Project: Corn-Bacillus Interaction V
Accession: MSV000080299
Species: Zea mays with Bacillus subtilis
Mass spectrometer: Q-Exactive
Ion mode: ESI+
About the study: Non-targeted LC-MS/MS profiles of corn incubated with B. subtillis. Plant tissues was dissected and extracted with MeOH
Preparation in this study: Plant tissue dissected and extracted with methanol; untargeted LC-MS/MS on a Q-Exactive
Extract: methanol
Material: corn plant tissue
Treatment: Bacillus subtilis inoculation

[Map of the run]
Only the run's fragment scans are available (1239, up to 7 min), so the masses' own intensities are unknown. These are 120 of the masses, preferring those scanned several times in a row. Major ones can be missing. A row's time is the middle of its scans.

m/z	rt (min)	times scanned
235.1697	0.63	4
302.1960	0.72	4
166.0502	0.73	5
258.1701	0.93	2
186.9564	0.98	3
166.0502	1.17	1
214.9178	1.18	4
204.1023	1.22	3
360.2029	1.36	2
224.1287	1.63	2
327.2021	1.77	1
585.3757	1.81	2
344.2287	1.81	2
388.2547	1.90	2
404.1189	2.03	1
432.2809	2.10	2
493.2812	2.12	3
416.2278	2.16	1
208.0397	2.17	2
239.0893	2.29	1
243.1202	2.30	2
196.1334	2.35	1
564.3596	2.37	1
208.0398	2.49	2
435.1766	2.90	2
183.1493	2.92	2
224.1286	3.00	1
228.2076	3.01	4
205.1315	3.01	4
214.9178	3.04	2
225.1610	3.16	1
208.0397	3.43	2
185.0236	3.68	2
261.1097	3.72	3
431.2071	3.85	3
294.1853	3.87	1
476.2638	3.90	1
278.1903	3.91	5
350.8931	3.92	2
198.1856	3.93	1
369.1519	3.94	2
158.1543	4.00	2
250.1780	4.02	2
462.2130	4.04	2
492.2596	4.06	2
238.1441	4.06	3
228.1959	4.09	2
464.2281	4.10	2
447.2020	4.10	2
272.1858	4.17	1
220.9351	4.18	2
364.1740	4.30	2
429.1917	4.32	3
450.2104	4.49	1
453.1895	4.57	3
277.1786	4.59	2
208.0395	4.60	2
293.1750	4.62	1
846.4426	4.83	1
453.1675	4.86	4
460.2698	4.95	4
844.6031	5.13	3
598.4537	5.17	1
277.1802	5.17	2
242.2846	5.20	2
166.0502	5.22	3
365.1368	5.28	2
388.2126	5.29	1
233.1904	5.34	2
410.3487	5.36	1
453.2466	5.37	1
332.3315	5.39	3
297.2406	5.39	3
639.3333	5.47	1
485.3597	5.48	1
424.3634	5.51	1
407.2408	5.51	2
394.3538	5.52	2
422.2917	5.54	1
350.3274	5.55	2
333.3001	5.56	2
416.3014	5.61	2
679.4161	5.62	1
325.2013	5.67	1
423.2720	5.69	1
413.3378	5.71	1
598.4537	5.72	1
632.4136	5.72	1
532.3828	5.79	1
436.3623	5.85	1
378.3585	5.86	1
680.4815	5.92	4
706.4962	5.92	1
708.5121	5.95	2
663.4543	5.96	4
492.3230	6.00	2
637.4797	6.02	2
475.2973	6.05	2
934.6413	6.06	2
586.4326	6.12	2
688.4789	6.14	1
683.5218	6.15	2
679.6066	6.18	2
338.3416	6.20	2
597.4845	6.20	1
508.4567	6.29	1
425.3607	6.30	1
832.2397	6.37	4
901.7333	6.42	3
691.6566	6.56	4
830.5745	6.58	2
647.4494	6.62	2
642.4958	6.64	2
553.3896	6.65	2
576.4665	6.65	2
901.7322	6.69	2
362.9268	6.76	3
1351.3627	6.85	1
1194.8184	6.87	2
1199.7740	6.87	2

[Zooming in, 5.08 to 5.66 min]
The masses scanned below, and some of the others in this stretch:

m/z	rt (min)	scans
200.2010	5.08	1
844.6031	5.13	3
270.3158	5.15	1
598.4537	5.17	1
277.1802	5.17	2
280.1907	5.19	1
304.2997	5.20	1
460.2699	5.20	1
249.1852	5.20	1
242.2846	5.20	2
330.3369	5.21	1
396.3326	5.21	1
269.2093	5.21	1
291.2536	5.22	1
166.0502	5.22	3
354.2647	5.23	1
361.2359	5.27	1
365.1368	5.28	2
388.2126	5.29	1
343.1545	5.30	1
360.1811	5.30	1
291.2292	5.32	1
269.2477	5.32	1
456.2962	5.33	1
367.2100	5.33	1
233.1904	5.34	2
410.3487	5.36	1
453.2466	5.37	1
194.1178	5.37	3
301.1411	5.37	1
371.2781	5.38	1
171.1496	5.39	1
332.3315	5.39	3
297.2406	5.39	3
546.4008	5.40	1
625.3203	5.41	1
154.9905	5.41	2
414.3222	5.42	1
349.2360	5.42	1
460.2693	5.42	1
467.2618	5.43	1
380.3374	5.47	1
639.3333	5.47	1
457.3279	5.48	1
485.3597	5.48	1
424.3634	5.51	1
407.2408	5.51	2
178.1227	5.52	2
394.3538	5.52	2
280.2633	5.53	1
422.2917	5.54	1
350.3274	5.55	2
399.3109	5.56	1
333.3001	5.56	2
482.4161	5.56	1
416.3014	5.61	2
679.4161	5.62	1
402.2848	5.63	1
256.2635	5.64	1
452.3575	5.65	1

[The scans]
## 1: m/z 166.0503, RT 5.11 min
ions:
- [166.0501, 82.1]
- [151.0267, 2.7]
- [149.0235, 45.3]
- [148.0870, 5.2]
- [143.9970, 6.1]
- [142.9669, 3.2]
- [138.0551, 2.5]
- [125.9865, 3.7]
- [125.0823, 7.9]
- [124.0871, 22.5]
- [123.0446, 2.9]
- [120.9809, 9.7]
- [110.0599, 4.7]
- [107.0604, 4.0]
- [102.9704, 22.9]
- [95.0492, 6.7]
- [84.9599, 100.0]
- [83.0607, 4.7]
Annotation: Ion formula probably C8H8NO3+. A better scan would help confirm this. Much of the strong signal is not assigned to this ion.

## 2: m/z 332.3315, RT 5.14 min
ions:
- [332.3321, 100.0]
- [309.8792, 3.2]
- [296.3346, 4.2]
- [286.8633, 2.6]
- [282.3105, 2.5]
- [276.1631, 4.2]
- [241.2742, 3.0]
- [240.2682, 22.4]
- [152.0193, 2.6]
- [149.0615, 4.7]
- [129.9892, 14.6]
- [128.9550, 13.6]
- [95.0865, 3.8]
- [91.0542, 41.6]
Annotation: [M]+ of C23H42N; probably Benzyl-dimethyl-tetradecylammonium, CCCCCCCCCCCCCC[N+](C)(C)Cc1ccccc1 or a near isomer. A better scan would help confirm this. Estimated probability 0.82.
Fragment ions: 332.3321: C23H42N+ precursor; 240.2682: C16H34N+ (C7H8 lost); 95.0865: C7H11+; 91.0542: C7H7+
Possible structures (probability): Benzyl-dimethyl-tetradecylammonium, CCCCCCCCCCCCCC[N+](C)(C)Cc1ccccc1 as [M]+, p=0.35; Piptamine(antibiotic), CCCCCCCCCCCCCCCN(C)Cc1ccccc1 as [M+H]+, p=0.04; N-benzylhexadecan-1-amine, CCCCCCCCCCCCCCCCNCc1ccccc1 as [M+H]+, p=0.03; not listed, p=0.58

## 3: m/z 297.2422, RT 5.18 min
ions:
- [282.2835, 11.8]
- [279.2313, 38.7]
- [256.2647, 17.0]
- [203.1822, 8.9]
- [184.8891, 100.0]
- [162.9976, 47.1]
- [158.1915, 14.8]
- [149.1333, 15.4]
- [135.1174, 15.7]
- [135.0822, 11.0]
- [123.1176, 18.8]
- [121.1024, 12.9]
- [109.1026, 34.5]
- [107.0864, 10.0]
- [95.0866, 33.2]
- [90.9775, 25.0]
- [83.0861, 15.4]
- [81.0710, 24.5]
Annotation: Ion formula C18H33O3+; adduct and structure open. A better scan would help confirm this. Much of the strong signal is not assigned to this ion.

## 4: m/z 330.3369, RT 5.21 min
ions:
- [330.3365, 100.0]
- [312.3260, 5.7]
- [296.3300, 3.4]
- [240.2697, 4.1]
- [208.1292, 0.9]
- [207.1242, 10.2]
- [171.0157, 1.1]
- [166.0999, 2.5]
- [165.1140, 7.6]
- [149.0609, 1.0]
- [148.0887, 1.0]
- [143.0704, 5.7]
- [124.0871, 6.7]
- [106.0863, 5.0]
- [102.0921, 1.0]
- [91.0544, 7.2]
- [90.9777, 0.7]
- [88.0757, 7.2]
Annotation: Ion formula C20H44NO2+; adduct and structure open. A better scan would help confirm this.

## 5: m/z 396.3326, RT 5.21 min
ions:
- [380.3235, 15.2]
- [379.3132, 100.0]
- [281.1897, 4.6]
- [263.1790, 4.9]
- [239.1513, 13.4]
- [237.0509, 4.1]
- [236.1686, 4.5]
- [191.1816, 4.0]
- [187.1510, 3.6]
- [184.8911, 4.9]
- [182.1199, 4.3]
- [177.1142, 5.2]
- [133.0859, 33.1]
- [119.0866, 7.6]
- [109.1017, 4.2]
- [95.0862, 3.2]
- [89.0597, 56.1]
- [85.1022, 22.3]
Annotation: Ion formula C20H46NO6+; adduct and structure open. A better scan would help confirm this.

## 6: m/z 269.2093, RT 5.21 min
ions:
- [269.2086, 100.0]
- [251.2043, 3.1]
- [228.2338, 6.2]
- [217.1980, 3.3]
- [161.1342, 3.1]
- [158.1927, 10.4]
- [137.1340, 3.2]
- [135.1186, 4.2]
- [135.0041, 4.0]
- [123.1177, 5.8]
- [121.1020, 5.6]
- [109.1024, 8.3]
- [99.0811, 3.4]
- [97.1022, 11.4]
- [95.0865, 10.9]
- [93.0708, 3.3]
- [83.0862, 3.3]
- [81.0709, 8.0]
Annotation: No confident match or formula.

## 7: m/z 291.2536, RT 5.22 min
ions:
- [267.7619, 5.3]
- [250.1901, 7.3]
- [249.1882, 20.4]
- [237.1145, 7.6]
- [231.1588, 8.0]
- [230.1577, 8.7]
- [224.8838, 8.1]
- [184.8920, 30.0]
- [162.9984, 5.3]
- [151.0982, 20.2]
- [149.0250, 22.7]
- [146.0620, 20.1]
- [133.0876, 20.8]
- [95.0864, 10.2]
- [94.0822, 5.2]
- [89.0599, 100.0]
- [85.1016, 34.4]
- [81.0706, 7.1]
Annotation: Tentatively 2-[2-(2-decoxyethoxy)ethoxy]ethanol, CCCCCCCCCCOCCOCCOCCO or a related isomer (C16H34O4, [M+H]+). Estimated probability 0.65.
Fragment ions: 95.0864: C7H11+; 85.1016: C6H13+; 81.0706: C6H9+

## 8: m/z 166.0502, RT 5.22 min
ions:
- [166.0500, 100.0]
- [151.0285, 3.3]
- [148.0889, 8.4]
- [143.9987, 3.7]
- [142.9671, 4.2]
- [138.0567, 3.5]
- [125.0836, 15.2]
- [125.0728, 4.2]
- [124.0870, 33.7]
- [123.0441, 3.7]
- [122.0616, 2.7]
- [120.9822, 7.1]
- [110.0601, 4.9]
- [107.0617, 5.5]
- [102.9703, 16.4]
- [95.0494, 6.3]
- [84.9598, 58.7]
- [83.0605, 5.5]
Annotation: Ion formula C8H8NO3+; adduct and structure open. A better scan would help confirm this. Much of the strong signal is not assigned to this ion.

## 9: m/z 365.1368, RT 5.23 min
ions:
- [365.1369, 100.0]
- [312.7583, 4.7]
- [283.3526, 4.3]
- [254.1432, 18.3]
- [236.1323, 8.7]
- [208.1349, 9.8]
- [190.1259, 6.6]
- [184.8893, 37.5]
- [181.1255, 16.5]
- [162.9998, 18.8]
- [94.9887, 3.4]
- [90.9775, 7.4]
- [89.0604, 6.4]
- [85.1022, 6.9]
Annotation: Ion formula probably C20H22NaO5+. Another ion of the same compound would help confirm this.

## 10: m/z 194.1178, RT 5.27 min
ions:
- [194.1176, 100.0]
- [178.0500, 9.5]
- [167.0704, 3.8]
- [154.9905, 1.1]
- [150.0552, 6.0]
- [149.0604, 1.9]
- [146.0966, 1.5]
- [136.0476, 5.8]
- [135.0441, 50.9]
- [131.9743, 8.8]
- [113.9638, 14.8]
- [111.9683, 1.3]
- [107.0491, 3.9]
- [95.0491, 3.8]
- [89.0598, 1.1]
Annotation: Likely formula C11H15NO2 ([M+H]+, ion C11H16NO2+). Estimated probability 0.73.
Fragment ions: 194.1176: C11H16NO2+ precursor; 150.0552: C8H8NO2+ (C3H8 lost); 135.0441: C8H7O2+ (C3H9N lost); 107.0491: C7H7O+ (C4H9NO lost); 95.0491: C6H7O+ (C5H9NO lost)

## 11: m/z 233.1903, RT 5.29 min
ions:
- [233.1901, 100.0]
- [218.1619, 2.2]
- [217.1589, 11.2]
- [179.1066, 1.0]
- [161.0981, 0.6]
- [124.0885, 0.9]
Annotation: Likely formula C16H24O ([M+H]+, ion C16H25O+). Estimated probability 0.81.
Fragment ions: 233.1901: C16H25O+ precursor; 217.1589: C15H21O+ (CH4 lost)
Possible structures for C16H24O [M+H]+ (probability): 1-(3,5-ditert-butylphenyl)ethanone, CC(=O)c1cc(C(C)(C)C)cc(C(C)(C)C)c1, p=0.11; p-Octylacetophenone, CCCCCCCCc1ccc(C(C)=O)cc1, p=0.04; not listed, p=0.85

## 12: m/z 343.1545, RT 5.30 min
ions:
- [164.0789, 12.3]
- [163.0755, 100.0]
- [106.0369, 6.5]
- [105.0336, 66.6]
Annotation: Tentatively Di(propylene glycol) dibenzoate, CC(COCC(C)OC(=O)c1ccccc1)OC(=O)c1ccccc1 (C20H22O5, [M+H]+). Estimated probability 0.61.
Fragment ions: 163.0755: C10H11O2+ (C10H12O3 lost); 105.0336: C7H5O+
Possible structures for C20H22O5 [M+H]+ (probability): Di(propylene glycol) dibenzoate, CC(COCC(C)OC(=O)c1ccccc1)OC(=O)c1ccccc1, p=0.61; 2-(2-benzoyloxypropoxy)propyl benzoate, CC(COC(=O)c1ccccc1)OCC(C)OC(=O)c1ccccc1, p=0.11; 3-(3-benzoyloxypropoxy)propyl benzoate, O=C(OCCCOCCCOC(=O)c1ccccc1)c1ccccc1, p=0.10; 2-(1-benzoyloxypropan-2-yloxy)propyl benzoate, CC(COC(=O)c1ccccc1)OC(C)COC(=O)c1ccccc1, p=0.09; not listed, p=0.09

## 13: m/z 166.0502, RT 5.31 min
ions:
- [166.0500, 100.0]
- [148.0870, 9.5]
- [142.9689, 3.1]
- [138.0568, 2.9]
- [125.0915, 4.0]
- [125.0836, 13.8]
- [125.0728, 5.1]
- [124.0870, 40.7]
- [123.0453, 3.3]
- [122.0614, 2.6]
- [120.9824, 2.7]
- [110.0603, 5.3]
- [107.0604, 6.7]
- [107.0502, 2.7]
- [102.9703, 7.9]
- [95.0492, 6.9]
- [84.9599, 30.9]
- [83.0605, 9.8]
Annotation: Ion formula C8H8NO3+; adduct and structure open. A better scan would help confirm this.

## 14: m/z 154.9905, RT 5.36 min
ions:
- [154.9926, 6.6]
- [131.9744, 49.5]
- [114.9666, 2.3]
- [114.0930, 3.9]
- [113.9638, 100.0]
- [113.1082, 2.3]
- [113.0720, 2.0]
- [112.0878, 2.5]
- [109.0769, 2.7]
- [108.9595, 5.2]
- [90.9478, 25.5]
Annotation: Likely inorganic or metal-containing ion. Estimated probability 0.80.

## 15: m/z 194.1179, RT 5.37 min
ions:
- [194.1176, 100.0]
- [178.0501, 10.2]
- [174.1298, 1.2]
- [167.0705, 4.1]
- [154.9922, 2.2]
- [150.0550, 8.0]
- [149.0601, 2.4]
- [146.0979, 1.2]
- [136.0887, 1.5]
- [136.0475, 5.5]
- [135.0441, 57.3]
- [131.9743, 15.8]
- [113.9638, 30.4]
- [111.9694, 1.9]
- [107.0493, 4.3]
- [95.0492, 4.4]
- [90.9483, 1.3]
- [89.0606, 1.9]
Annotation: Likely formula C11H15NO2 ([M+H]+, ion C11H16NO2+). Estimated probability 0.73.
Fragment ions: 194.1176: C11H16NO2+ precursor; 150.0550: C8H8NO2+ (C3H8 lost); 149.0601: C9H9O2+ (C2H7N lost); 135.0441: C8H7O2+ (C3H9N lost); 107.0493: C7H7O+ (C4H9NO lost); 95.0492: C6H7O+ (C5H9NO lost)

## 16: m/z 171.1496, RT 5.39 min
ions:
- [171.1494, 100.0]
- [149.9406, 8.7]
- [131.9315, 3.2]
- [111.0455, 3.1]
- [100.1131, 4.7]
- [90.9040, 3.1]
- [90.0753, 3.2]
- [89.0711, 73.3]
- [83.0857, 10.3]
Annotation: Likely formula C9H18N2O ([M+H]+, ion C9H19N2O+). A better scan would help confirm this. Estimated probability 0.87.
Fragment ions: 171.1494: C9H19N2O+ precursor; 100.1131: C6H14N+ (C3H5NO lost); 89.0711: C3H9N2O+ (C6H10 lost); 83.0857: C6H11+ (C3H8N2O lost)
Possible structures for C9H18N2O [M+H]+ (probability): 1-Cyclohexyl-3-ethylurea, CCNC(=O)NC1CCCCC1, p=0.11; not listed, p=0.89

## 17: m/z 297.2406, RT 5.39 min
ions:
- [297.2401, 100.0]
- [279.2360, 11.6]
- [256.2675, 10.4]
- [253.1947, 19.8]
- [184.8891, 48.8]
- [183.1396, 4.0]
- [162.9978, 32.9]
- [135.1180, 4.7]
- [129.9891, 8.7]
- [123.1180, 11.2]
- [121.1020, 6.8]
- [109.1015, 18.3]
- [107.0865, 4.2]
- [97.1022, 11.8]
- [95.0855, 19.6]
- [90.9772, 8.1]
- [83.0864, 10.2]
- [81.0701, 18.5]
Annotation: Low-mass fragments fit 95.0855 C7H11+, 81.0701 C6H9+.

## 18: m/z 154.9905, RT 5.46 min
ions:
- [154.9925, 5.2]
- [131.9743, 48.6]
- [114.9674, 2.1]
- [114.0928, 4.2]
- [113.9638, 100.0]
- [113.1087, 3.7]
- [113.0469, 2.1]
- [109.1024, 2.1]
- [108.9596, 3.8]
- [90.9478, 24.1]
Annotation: Likely inorganic or metal-containing ion. Estimated probability 0.80.

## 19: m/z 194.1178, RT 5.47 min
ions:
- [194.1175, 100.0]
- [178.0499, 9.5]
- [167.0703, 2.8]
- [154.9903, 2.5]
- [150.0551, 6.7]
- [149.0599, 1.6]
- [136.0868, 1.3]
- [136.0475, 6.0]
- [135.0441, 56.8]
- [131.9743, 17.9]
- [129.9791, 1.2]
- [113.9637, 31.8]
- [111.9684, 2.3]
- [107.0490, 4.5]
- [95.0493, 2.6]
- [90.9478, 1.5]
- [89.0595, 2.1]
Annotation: Likely formula C11H15NO2 ([M+H]+, ion C11H16NO2+).

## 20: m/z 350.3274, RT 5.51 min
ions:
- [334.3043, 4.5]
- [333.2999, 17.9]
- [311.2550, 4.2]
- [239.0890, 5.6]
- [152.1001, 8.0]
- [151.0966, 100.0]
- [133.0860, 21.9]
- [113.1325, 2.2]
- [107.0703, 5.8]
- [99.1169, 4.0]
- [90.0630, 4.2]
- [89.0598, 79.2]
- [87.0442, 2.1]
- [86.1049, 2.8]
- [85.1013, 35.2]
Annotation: Tentatively 2-[2-(2-tridecoxyethoxy)ethoxy]ethanol, CCCCCCCCCCCCCOCCOCCOCCO or a related isomer (C19H40O4, [M+NH4]+). Estimated probability 0.56.
Fragment ions: 333.2999: C19H41O4+ (NH3 lost); 151.0966: C6H15O4+ (C13H29N lost); 107.0703: C4H11O3+; 99.1169: C7H15+; 85.1013: C6H13+

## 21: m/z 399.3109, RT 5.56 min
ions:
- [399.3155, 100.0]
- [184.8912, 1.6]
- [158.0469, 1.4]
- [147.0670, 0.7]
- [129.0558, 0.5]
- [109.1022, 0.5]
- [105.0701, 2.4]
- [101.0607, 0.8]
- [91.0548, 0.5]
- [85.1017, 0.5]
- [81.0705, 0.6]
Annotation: Low-mass fragments fit 105.0701 C8H9+, 91.0548 C7H7+, 85.1017 C6H13+, 81.0705 C6H9+. Possible markers: 91.0548 (benzyl or tropylium).

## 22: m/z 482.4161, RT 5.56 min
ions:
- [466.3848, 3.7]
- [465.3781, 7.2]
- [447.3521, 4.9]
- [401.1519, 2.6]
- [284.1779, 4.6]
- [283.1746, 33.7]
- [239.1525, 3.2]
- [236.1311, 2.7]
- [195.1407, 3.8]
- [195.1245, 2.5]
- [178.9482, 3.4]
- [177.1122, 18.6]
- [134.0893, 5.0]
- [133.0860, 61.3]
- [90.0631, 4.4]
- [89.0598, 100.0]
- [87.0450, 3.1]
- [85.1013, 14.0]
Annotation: Low-mass fragments fit 133.0860 C6H13O3+, 89.0598 C4H9O2+, 85.1013 C6H13+. Possible markers: 133.0860 (polyethylene glycol unit), 89.0598 (polyethylene glycol unit).

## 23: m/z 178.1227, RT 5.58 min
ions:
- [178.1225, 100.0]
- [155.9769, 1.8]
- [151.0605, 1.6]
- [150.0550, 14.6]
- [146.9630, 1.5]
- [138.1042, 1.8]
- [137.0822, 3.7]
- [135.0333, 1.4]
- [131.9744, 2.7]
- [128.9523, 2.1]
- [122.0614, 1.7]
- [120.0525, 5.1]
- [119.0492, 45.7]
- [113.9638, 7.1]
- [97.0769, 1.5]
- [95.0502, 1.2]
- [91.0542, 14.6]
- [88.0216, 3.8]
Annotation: Ion formula C11H16NO+; adduct and structure open. A better scan would help confirm this. Estimated probability 0.94.
Fragment ions: 178.1225: C11H16NO+ precursor; 119.0492: C8H7O+ (C3H9N lost); 91.0542: C7H7+ (C4H9NO lost)

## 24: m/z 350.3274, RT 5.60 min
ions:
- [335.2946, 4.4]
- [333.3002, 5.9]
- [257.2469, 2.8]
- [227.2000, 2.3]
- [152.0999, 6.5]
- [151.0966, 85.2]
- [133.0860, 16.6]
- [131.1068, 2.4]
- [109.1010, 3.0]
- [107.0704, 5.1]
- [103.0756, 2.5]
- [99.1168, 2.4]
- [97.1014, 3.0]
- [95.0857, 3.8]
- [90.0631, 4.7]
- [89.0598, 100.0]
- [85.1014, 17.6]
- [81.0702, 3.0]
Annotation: Tentatively 2-[2-(2-tridecoxyethoxy)ethoxy]ethanol, CCCCCCCCCCCCCOCCOCCOCCO or a related isomer (C19H40O4, [M+NH4]+). Estimated probability 0.55.
Fragment ions: 333.3002: C19H41O4+ (NH3 lost); 151.0966: C6H15O4+ (C13H29N lost); 107.0704: C4H11O3+; 85.1014: C6H13+

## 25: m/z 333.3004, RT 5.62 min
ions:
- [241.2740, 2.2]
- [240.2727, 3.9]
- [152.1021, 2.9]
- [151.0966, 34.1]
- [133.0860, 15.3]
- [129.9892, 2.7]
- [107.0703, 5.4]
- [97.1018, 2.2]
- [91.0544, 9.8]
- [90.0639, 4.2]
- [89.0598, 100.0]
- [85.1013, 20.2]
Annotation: Comes out with scan 20, and together they fit one molecule, C19H40O4, as [M+NH4]+ there and [M+H]+ here. Tentatively 2-[2-(2-tridecoxyethoxy)ethoxy]ethanol, CCCCCCCCCCCCCOCCOCCOCCO or a related isomer (C19H40O4, [M+H]+). Estimated probability 0.63.
Fragment ions: 151.0966: C6H15O4+ (C13H26 lost); 107.0703: C4H11O3+; 91.0544: C7H7+; 85.1013: C6H13+

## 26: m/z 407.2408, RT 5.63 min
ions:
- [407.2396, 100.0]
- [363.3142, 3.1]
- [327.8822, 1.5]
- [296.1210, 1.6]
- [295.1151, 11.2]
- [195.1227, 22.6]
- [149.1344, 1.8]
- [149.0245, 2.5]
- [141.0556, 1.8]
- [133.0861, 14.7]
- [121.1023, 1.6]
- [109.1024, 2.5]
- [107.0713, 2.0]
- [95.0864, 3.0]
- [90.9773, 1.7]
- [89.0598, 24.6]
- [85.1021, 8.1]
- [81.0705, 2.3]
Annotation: Likely formula C21H36O6 ([M+Na]+, ion C21H36NaO6+). Another ion of the same compound would help confirm this. Estimated probability 0.71.
Fragment ions: 407.2396: C21H36NaO6+ precursor; 295.1151: C13H20NaO6+ (C8H16 lost); 195.1227: C8H19O5+; 141.0556: C7H9O3+; 95.0864: C7H11+; 85.1021: C6H13+; 81.0705: C6H9+

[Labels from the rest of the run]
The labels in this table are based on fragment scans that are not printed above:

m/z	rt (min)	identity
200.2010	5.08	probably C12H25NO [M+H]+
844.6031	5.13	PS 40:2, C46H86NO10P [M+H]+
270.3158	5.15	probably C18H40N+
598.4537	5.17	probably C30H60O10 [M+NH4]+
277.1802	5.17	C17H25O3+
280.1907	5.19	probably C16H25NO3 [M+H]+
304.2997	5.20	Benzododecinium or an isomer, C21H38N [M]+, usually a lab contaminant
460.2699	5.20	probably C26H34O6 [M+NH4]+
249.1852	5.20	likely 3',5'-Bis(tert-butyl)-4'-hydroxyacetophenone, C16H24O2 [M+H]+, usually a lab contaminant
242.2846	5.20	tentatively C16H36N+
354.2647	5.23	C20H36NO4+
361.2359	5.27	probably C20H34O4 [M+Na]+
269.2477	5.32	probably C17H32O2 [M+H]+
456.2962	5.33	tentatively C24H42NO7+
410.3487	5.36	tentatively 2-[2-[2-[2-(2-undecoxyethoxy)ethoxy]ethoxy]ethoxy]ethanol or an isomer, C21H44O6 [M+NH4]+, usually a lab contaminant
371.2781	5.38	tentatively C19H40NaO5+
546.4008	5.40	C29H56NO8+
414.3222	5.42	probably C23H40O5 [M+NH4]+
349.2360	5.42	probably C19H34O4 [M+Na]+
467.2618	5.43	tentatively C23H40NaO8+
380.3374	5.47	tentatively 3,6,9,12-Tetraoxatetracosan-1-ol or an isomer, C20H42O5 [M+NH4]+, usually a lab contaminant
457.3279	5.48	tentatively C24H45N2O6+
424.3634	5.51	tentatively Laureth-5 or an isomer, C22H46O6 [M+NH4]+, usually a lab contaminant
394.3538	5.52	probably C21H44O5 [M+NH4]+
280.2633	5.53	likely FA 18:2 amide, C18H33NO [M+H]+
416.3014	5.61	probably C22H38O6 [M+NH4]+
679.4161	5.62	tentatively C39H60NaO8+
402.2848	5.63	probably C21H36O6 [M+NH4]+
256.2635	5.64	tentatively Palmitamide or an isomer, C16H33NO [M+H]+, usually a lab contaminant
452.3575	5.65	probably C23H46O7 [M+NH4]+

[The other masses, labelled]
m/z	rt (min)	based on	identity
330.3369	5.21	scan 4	probably C20H44NO2+
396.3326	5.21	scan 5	probably C20H46NO6+
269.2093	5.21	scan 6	unknown
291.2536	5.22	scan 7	tentatively 2-[2-(2-decoxyethoxy)ethoxy]ethanol or an isomer, C16H34O4 [M+H]+, usually a lab contaminant
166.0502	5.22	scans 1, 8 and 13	tentatively C8H8NO3+ (the spectrum may be mixed)
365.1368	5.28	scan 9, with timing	probably [M+Na]+ of the molecule that gives 343.1545 (tentatively Di(propylene glycol) dibenzoate), usually a lab contaminant
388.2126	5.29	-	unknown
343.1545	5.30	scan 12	tentatively Di(propylene glycol) dibenzoate, C20H22O5 [M+H]+, usually a lab contaminant
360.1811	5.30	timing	probably [M+NH4]+ of the molecule that gives 343.1545 (tentatively Di(propylene glycol) dibenzoate), usually a lab contaminant
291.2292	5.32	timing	probably [M+Na]+ of the molecule that gives 269.2477 (C17H32O2)
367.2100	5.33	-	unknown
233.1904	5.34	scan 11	probably C16H24O [M+H]+
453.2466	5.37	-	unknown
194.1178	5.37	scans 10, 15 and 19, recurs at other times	probably C11H15NO2 [M+H]+ (perhaps background, or a peak's tail)
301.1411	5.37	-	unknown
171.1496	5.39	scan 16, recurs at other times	probably C9H18N2O [M+H]+ (perhaps background, or a peak's tail)
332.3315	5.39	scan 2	likely Benzyl-dimethyl-tetradecylammonium or an isomer, C23H42N [M]+, usually a lab contaminant
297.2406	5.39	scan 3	probably C18H33O3+ (the spectrum may be mixed)
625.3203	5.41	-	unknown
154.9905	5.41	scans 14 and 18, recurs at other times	probably an inorganic or metal-containing ion (perhaps background, or a peak's tail)
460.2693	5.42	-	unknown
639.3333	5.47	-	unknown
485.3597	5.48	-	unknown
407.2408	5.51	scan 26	probably C21H36O6 [M+Na]+
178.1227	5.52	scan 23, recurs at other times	probably C11H16NO+ (perhaps background, or a peak's tail)
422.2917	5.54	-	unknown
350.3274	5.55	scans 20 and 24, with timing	probably [M+NH4]+ of the molecule that gives 333.3001 (tentatively 2-[2-(2-tridecoxyethoxy)ethoxy]ethanol or an isomer), usually a lab contaminant
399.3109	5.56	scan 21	unknown
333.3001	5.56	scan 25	tentatively 2-[2-(2-tridecoxyethoxy)ethoxy]ethanol or an isomer, C19H40O4 [M+H]+, usually a lab contaminant
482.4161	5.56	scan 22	unknown

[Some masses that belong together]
- At 5.30 min, 3 masses probably come from one molecule, tentatively Di(propylene glycol) dibenzoate (C20H22O5), usually a lab contaminant: 343.1545 [M+H]+, 365.1368 [M+Na]+ and 360.1811 [M+NH4]+.
- At 5.32 min, 2 masses probably come from one molecule, C17H32O2: 269.2477 [M+H]+ and 291.2292 [M+Na]+.
- At 5.56 min, 2 masses probably come from one molecule, tentatively 2-[2-(2-tridecoxyethoxy)ethoxy]ethanol or an isomer (C19H40O4), usually a lab contaminant: 333.3001 [M+H]+ and 350.3274 [M+NH4]+.